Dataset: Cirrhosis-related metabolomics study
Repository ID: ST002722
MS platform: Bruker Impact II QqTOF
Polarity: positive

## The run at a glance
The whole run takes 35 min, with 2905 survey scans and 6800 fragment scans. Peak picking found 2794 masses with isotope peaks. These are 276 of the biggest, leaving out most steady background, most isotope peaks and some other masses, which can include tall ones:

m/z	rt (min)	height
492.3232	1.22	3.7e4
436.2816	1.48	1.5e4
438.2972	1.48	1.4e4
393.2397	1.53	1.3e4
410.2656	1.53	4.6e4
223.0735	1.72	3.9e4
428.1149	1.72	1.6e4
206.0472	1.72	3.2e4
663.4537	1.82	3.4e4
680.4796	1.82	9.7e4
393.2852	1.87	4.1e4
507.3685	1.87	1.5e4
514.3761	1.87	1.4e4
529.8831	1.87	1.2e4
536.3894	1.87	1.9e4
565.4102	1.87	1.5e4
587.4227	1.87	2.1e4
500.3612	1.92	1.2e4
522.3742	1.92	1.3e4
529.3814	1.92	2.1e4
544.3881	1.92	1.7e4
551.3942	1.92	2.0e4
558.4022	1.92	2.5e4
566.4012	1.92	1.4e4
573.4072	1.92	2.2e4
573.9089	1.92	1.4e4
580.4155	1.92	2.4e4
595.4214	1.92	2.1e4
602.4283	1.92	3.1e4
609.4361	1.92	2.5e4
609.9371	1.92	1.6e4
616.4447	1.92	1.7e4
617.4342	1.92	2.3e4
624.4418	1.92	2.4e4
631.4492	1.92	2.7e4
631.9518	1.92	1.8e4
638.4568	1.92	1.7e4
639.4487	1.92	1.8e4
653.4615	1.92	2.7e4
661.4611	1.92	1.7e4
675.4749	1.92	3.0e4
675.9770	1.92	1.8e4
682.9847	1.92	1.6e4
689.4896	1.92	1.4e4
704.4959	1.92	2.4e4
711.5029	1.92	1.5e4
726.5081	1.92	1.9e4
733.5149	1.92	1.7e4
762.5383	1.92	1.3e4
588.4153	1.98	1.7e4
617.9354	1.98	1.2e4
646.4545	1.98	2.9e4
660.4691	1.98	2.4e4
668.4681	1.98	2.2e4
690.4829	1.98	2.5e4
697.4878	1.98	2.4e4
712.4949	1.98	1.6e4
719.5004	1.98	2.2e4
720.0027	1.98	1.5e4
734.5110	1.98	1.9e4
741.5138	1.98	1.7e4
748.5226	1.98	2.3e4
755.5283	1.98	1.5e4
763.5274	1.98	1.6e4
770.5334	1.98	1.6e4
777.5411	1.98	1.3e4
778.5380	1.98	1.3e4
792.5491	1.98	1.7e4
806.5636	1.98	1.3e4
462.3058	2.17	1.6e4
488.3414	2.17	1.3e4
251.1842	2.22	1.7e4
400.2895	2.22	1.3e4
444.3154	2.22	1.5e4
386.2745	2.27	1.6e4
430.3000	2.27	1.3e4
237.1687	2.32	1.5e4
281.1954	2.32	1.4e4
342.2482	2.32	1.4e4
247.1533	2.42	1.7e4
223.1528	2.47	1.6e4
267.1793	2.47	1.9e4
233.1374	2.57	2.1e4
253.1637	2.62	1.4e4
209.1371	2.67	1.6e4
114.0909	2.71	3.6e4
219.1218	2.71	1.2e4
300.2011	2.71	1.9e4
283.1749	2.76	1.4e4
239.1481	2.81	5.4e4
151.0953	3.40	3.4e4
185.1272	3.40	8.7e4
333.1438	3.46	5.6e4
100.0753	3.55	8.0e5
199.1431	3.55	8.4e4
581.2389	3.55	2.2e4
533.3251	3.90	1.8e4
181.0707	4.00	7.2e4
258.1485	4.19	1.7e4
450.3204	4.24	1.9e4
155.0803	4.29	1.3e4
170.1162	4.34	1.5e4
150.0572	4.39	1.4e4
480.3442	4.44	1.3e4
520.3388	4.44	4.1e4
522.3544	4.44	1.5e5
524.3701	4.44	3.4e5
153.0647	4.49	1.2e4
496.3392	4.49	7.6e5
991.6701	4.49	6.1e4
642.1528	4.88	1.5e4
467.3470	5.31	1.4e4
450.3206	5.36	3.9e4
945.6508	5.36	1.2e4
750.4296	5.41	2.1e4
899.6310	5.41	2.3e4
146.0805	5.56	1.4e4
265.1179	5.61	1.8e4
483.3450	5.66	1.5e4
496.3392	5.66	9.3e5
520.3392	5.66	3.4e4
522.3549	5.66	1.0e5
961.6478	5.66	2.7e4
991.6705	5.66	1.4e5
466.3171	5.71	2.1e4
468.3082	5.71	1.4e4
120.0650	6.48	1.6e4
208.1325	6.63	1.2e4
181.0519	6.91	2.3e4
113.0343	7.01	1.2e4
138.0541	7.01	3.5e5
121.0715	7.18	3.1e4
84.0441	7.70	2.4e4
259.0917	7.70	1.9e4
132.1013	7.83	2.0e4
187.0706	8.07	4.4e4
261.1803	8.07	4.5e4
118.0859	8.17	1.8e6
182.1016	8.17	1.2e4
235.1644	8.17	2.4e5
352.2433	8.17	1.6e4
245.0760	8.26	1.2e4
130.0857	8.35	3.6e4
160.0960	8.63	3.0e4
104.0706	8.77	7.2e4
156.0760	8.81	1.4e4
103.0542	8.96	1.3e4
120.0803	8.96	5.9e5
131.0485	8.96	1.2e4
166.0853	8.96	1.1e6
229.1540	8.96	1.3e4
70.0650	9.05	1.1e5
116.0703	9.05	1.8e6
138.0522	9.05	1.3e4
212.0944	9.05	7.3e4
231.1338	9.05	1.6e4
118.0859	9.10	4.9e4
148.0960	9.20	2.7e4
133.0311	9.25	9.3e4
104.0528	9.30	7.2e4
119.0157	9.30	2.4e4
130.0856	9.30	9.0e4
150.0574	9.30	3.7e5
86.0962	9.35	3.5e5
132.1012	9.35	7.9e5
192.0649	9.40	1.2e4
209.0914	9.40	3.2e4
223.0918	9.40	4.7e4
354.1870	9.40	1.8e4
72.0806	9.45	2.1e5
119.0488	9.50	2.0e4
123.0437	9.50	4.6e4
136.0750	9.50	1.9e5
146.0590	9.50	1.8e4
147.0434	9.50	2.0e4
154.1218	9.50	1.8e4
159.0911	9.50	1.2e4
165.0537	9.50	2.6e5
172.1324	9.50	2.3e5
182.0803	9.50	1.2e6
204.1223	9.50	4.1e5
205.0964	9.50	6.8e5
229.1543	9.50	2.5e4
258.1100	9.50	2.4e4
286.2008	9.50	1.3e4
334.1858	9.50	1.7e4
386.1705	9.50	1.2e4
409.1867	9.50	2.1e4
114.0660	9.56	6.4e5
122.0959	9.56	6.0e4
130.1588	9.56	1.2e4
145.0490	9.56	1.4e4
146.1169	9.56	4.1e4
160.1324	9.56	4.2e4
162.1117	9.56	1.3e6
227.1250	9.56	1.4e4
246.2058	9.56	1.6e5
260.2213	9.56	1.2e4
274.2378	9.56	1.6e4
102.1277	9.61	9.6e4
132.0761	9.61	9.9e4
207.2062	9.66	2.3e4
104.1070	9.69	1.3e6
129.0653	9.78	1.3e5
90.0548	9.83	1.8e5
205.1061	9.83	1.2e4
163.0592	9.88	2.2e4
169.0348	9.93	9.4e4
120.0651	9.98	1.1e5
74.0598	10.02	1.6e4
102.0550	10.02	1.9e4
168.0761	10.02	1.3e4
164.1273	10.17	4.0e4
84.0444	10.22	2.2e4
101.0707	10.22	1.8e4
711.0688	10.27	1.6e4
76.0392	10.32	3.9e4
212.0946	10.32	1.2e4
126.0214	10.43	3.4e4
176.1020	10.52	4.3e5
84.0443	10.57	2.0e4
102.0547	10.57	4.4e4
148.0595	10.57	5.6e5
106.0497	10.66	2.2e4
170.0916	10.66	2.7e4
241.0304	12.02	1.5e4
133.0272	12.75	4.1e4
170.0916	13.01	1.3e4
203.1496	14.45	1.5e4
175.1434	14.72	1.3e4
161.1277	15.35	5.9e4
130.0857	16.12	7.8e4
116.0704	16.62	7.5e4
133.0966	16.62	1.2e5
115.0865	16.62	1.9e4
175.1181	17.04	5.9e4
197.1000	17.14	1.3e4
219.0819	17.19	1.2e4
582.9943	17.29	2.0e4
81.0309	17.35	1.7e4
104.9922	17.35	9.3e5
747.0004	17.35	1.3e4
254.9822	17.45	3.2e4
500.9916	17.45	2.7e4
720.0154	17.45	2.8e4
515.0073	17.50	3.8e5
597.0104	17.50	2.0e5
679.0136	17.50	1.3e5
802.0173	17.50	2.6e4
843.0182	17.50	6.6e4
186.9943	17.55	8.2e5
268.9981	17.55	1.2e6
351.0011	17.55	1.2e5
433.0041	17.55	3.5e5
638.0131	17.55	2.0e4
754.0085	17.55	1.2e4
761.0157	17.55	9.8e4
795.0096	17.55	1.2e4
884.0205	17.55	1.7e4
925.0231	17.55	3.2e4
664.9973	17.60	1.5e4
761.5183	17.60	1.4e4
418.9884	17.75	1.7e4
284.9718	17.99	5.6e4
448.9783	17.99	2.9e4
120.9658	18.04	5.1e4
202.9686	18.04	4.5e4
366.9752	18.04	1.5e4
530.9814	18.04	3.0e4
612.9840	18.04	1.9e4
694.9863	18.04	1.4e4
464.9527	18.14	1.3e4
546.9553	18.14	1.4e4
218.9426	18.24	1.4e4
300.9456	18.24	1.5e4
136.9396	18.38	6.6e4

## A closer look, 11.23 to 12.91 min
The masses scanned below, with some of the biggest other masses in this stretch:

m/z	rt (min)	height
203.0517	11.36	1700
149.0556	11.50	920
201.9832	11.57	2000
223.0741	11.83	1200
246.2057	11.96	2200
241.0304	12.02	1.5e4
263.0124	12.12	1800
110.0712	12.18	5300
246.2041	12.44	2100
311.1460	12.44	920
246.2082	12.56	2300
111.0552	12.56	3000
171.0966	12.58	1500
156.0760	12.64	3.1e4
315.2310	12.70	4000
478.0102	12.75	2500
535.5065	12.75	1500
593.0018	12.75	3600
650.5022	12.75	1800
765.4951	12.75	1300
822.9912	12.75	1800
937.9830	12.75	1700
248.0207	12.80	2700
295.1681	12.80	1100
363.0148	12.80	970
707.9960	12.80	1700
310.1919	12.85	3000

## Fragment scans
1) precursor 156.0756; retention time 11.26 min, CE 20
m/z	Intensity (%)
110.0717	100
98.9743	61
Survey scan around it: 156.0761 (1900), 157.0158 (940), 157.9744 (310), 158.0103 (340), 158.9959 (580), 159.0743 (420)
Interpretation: [M+H]+ of C6H9N3O2: histidine, NC(Cc1c[nH]cn1)C(=O)O, or an isomer much like it.
Candidates for C6H9N3O2 [M+H]+, with the chance of each: histidine, NC(Cc1c[nH]cn1)C(=O)O, p=0.47; other, p=0.53
Peak assignments: m/z 110.0717 C5H8N3+ (CH2O2 lost)

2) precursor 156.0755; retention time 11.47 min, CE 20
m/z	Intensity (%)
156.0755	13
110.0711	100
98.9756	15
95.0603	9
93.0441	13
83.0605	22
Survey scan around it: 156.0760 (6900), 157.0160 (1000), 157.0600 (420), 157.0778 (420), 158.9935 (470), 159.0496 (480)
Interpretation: [M+H]+ of C6H9N3O2: histidine, NC(Cc1c[nH]cn1)C(=O)O, or an isomer much like it.
Candidates for C6H9N3O2 [M+H]+, with the chance of each: histidine, NC(Cc1c[nH]cn1)C(=O)O, p=0.47; other, p=0.53
Peak assignments: m/z 156.0755 C6H10N3O2+ (precursor); m/z 110.0711 C5H8N3+ (CH2O2 lost); m/z 95.0603 C5H7N2+ (CH3NO2 lost); m/z 93.0441 C5H5N2+ (CH5NO2 lost); m/z 83.0605 C4H7N2+ (C2H3NO2 lost)

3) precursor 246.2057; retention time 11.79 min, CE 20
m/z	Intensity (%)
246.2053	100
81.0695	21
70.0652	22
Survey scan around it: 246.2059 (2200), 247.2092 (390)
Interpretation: Likely formula C13H27NO3 ([M+H]+, ion C13H28NO3+). This scan alone may not settle the call.
Peak assignments: m/z 246.2053 C13H28NO3+ (precursor); m/z 81.0695 C6H9+; m/z 70.0652 C4H8N+

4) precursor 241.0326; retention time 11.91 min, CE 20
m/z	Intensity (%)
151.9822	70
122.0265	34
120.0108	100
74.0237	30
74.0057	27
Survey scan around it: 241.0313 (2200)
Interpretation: Best structure, with high confidence: Cystine, NC(CSSCC(N)C(=O)O)C(=O)O (C6H12N2O4S2, [M+H]+).
Candidates for C6H12N2O4S2 [M+H]+, with the chance of each: Cystine, NC(CSSCC(N)C(=O)O)C(=O)O, p=0.91; other, p=0.09
Peak assignments: m/z 151.9822 C3H6NO2S2+ (C3H7NO2 lost); m/z 122.0265 C3H8NO2S+; m/z 120.0108 C3H6NO2S+; m/z 74.0237 C2H4NO2+; m/z 74.0057 C2H4NS+

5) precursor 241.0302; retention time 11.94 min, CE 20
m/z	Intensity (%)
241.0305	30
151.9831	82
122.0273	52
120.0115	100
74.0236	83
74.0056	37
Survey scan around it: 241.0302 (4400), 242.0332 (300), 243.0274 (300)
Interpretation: Best structure, with high confidence: Cystine, NC(CSSCC(N)C(=O)O)C(=O)O (C6H12N2O4S2, [M+H]+).
Candidates for C6H12N2O4S2 [M+H]+, with the chance of each: Cystine, NC(CSSCC(N)C(=O)O)C(=O)O, p=0.91; other, p=0.09
Peak assignments: m/z 241.0305 C6H13N2O4S2+ (precursor); m/z 151.9831 C3H6NO2S2+ (C3H7NO2 lost); m/z 122.0273 C3H8NO2S+; m/z 120.0115 C3H6NO2S+; m/z 74.0236 C2H4NO2+; m/z 74.0056 C2H4NS+

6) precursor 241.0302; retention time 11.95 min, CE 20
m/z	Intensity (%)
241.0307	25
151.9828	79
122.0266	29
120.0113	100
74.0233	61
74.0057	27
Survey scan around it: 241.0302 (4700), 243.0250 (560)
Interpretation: Best structure, with high confidence: Cystine, NC(CSSCC(N)C(=O)O)C(=O)O (C6H12N2O4S2, [M+H]+). Class: Carboxylic acids and derivatives.
Candidates for C6H12N2O4S2 [M+H]+, with the chance of each: Cystine, NC(CSSCC(N)C(=O)O)C(=O)O, p=0.91; other, p=0.09
Peak assignments: m/z 241.0307 C6H13N2O4S2+ (precursor); m/z 151.9828 C3H6NO2S2+ (C3H7NO2 lost); m/z 122.0266 C3H8NO2S+; m/z 120.0113 C3H6NO2S+; m/z 74.0233 C2H4NO2+; m/z 74.0057 C2H4NS+

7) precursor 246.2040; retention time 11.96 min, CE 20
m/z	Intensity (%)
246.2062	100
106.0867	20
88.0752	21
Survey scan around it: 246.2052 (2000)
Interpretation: The ion is C13H28NO3+. This scan alone may not settle the call.
Peak assignments: m/z 246.2062 C13H28NO3+ (precursor); m/z 106.0867 C4H12NO2+; m/z 88.0752 C4H10NO+

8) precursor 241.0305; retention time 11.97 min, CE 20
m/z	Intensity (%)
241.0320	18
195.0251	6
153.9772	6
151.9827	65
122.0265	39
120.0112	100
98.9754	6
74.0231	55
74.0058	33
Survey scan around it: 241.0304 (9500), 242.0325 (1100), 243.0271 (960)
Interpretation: Best structure, with high confidence: Cystine, NC(CSSCC(N)C(=O)O)C(=O)O (C6H12N2O4S2, [M+H]+).
Candidates for C6H12N2O4S2 [M+H]+, with the chance of each: Cystine, NC(CSSCC(N)C(=O)O)C(=O)O, p=0.91; other, p=0.09
Peak assignments: m/z 241.0320 C6H13N2O4S2+ (precursor); m/z 195.0251 C5H11N2O2S2+ (CH2O2 lost); m/z 151.9827 C3H6NO2S2+ (C3H7NO2 lost); m/z 122.0265 C3H8NO2S+; m/z 120.0112 C3H6NO2S+; m/z 98.9754 H3O4S+; m/z 74.0231 C2H4NO2+; m/z 74.0058 C2H4NS+

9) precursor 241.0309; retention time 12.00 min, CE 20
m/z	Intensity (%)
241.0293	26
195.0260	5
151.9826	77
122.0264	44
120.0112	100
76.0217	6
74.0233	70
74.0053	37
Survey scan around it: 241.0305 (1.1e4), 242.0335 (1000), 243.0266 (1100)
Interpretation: Best structure, with high confidence: Cystine, NC(CSSCC(N)C(=O)O)C(=O)O (C6H12N2O4S2, [M+H]+). Class: Carboxylic acids and derivatives.
Candidates for C6H12N2O4S2 [M+H]+, with the chance of each: Cystine, NC(CSSCC(N)C(=O)O)C(=O)O, p=0.91; other, p=0.09
Peak assignments: m/z 241.0293 C6H13N2O4S2+ (precursor); m/z 195.0260 C5H11N2O2S2+ (CH2O2 lost); m/z 151.9826 C3H6NO2S2+ (C3H7NO2 lost); m/z 122.0264 C3H8NO2S+; m/z 120.0112 C3H6NO2S+; m/z 76.0217 C2H6NS+; m/z 74.0233 C2H4NO2+; m/z 74.0053 C2H4NS+

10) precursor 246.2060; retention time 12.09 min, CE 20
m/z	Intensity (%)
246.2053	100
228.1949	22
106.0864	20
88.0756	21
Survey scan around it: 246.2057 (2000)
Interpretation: Likely formula C13H27NO3 ([M+H]+, ion C13H28NO3+).
Peak assignments: m/z 246.2053 C13H28NO3+ (precursor); m/z 228.1949 C13H26NO2+ (H2O lost); m/z 106.0864 C4H12NO2+; m/z 88.0756 C4H10NO+

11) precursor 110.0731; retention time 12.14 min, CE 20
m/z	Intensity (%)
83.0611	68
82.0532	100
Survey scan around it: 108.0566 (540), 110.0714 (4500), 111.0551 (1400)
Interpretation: Tentative composition C5H8N3+.
Peak assignments: m/z 83.0611 C4H7N2+ (HCN lost)

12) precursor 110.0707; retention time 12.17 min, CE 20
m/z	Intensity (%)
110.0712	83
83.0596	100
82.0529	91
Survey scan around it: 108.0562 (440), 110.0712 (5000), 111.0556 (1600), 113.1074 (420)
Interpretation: Likely formula C5H7N3 ([M+H]+, ion C5H8N3+). This scan alone may not settle the call.
Peak assignments: m/z 110.0712 C5H8N3+ (precursor); m/z 83.0596 C4H7N2+ (HCN lost)

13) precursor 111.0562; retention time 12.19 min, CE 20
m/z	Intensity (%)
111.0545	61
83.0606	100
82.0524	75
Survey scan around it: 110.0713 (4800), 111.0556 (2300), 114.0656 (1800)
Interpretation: [M+H]+ of C5H6N2O; best candidate, uncertain: Imidazole-4-acetaldehyde, O=CCc1c[nH]cn1. This scan alone may not settle the call.
Candidates for C5H6N2O [M+H]+, with the chance of each: Imidazole-4-acetaldehyde, O=CCc1c[nH]cn1, p=0.69; other, p=0.31
Peak assignments: m/z 111.0545 C5H7N2O+ (precursor); m/z 83.0606 C4H7N2+ (CO lost)

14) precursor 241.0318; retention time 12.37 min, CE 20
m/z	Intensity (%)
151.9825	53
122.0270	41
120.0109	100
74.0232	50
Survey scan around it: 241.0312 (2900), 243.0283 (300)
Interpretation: [M+H]+ of C6H12N2O4S2, probably Cystine, NC(CSSCC(N)C(=O)O)C(=O)O. This scan alone may not settle the call.
Candidates for C6H12N2O4S2 [M+H]+, with the chance of each: Cystine, NC(CSSCC(N)C(=O)O)C(=O)O, p=0.85; other, p=0.15
Peak assignments: m/z 151.9825 C3H6NO2S2+ (C3H7NO2 lost); m/z 122.0270 C3H8NO2S+; m/z 120.0109 C3H6NO2S+; m/z 74.0232 C2H4NO2+

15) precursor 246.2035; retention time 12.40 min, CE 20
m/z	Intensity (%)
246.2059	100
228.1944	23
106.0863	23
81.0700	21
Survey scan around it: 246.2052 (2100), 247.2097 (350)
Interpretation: The ion is C13H28NO3+. This scan alone may not settle the call.
Peak assignments: m/z 246.2059 C13H28NO3+ (precursor); m/z 228.1944 C13H26NO2+ (H2O lost); m/z 106.0863 C4H12NO2+; m/z 81.0700 C6H9+

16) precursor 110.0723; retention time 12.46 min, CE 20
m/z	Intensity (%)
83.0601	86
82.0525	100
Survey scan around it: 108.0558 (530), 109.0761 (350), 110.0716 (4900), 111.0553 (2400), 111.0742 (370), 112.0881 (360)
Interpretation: Tentative composition C5H8N3+.
Peak assignments: m/z 83.0601 C4H7N2+ (HCN lost)

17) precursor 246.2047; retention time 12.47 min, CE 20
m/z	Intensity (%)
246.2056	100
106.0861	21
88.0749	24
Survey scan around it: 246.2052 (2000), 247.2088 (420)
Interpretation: The ion is C13H28NO3+. This scan alone may not settle the call.
Peak assignments: m/z 246.2056 C13H28NO3+ (precursor); m/z 106.0861 C4H12NO2+; m/z 88.0749 C4H10NO+

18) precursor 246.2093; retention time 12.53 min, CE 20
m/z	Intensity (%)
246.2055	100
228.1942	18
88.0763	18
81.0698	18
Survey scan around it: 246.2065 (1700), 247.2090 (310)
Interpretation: Likely formula C13H27NO3 ([M+H]+, ion C13H28NO3+).
Peak assignments: m/z 246.2055 C13H28NO3+ (precursor); m/z 228.1942 C13H26NO2+ (H2O lost); m/z 88.0763 C4H10NO+; m/z 81.0698 C6H9+

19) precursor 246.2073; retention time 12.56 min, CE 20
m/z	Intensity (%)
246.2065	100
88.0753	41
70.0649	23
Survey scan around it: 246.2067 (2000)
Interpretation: The ion is C13H28NO3+. This scan alone may not settle the call.
Candidates for C13H27NO3 [M+H]+, with the chance of each: N,N-bis(2-hydroxyethyl)nonanamide, CCCCCCCCC(=O)N(CCO)CCO, p=0.10; other, p=0.90
Peak assignments: m/z 246.2065 C13H28NO3+ (precursor); m/z 88.0753 C4H10NO+; m/z 70.0649 C4H8N+

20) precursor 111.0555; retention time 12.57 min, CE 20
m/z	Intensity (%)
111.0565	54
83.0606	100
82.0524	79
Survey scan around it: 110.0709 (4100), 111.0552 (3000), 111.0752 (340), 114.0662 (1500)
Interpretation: [M+H]+ of C5H6N2O, probably Imidazole-4-acetaldehyde, O=CCc1c[nH]cn1.
Candidates for C5H6N2O [M+H]+, with the chance of each: Imidazole-4-acetaldehyde, O=CCc1c[nH]cn1, p=0.81; other, p=0.19
Peak assignments: m/z 111.0565 C5H7N2O+ (precursor); m/z 83.0606 C4H7N2+ (CO lost)

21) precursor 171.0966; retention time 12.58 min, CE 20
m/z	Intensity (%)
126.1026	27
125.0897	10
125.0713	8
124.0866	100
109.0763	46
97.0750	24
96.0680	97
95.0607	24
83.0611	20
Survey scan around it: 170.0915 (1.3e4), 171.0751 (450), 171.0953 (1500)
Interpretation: [M+H]+ of C7H11N3O2; best candidate, uncertain: 3-methylhistidine, Cn1cncc1CC(N)C(=O)O. What was isolated is the M+1 isotope of that ion.

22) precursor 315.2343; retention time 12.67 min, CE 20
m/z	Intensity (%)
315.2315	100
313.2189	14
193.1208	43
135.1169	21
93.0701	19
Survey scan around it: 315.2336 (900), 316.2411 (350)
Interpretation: [M+H]+ of C21H30O2; a weak lead is Cannabidiol, C=C(C)C1CCC(C)=CC1c1c(O)cc(CCCCC)cc1O or something close to it.
Candidates for C21H30O2 [M+H]+, with the chance of each: delta-8-tetrahydrocannabinol, CCCCCc1cc(O)c2c(c1)OC(C)(C)C1CC=C(C)CC21, p=0.17; Cannabidiol, C=C(C)C1CCC(C)=CC1c1c(O)cc(CCCCC)cc1O, p=0.17; Abnormal cannabidiol, C=C(C)C1CCC(C)=CC1c1c(O)cc(O)cc1CCCCC, p=0.05; other, p=0.61
Peak assignments: m/z 315.2315 C21H31O2+ (precursor); m/z 193.1208 C12H17O2+; m/z 135.1169 C10H15+; m/z 93.0701 C7H9+

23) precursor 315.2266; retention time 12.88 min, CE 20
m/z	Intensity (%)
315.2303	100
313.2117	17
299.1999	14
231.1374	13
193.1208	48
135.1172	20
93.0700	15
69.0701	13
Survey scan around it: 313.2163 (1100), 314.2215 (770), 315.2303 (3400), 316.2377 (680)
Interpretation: Tentative composition C21H31O2+.
Peak assignments: m/z 315.2303 C21H31O2+ (precursor); m/z 299.1999 C20H27O2+ (CH4 lost); m/z 231.1374 C15H19O2+ (C6H12 lost); m/z 193.1208 C12H17O2+; m/z 135.1172 C10H15+; m/z 93.0700 C7H9+; m/z 69.0701 C5H9+

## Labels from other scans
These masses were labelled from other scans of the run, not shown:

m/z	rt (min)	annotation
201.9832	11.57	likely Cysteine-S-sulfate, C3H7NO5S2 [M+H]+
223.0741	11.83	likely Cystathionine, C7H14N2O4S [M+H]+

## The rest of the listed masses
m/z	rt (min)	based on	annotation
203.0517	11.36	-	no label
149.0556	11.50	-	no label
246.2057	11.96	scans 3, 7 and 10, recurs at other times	probably C13H27NO3 [M+H]+ (perhaps background, or a peak's tail)
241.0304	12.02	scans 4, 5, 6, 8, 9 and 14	Cystine, C6H12N2O4S2 [M+H]+
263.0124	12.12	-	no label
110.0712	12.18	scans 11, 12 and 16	probably C5H7N3 [M+H]+
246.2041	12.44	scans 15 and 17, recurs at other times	probably C13H28NO3+ (perhaps background, or a peak's tail)
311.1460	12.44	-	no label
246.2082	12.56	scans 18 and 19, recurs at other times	probably C13H27NO3 [M+H]+ (perhaps background, or a peak's tail)
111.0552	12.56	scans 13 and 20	likely Imidazole-4-acetaldehyde, C5H6N2O [M+H]+
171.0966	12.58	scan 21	perhaps an isotope peak of C7H12N3O2+
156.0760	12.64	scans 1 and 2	histidine or an isomer, C6H9N3O2 [M+H]+
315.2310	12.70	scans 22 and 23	tentatively Cannabidiol or an isomer, C21H30O2 [M+H]+
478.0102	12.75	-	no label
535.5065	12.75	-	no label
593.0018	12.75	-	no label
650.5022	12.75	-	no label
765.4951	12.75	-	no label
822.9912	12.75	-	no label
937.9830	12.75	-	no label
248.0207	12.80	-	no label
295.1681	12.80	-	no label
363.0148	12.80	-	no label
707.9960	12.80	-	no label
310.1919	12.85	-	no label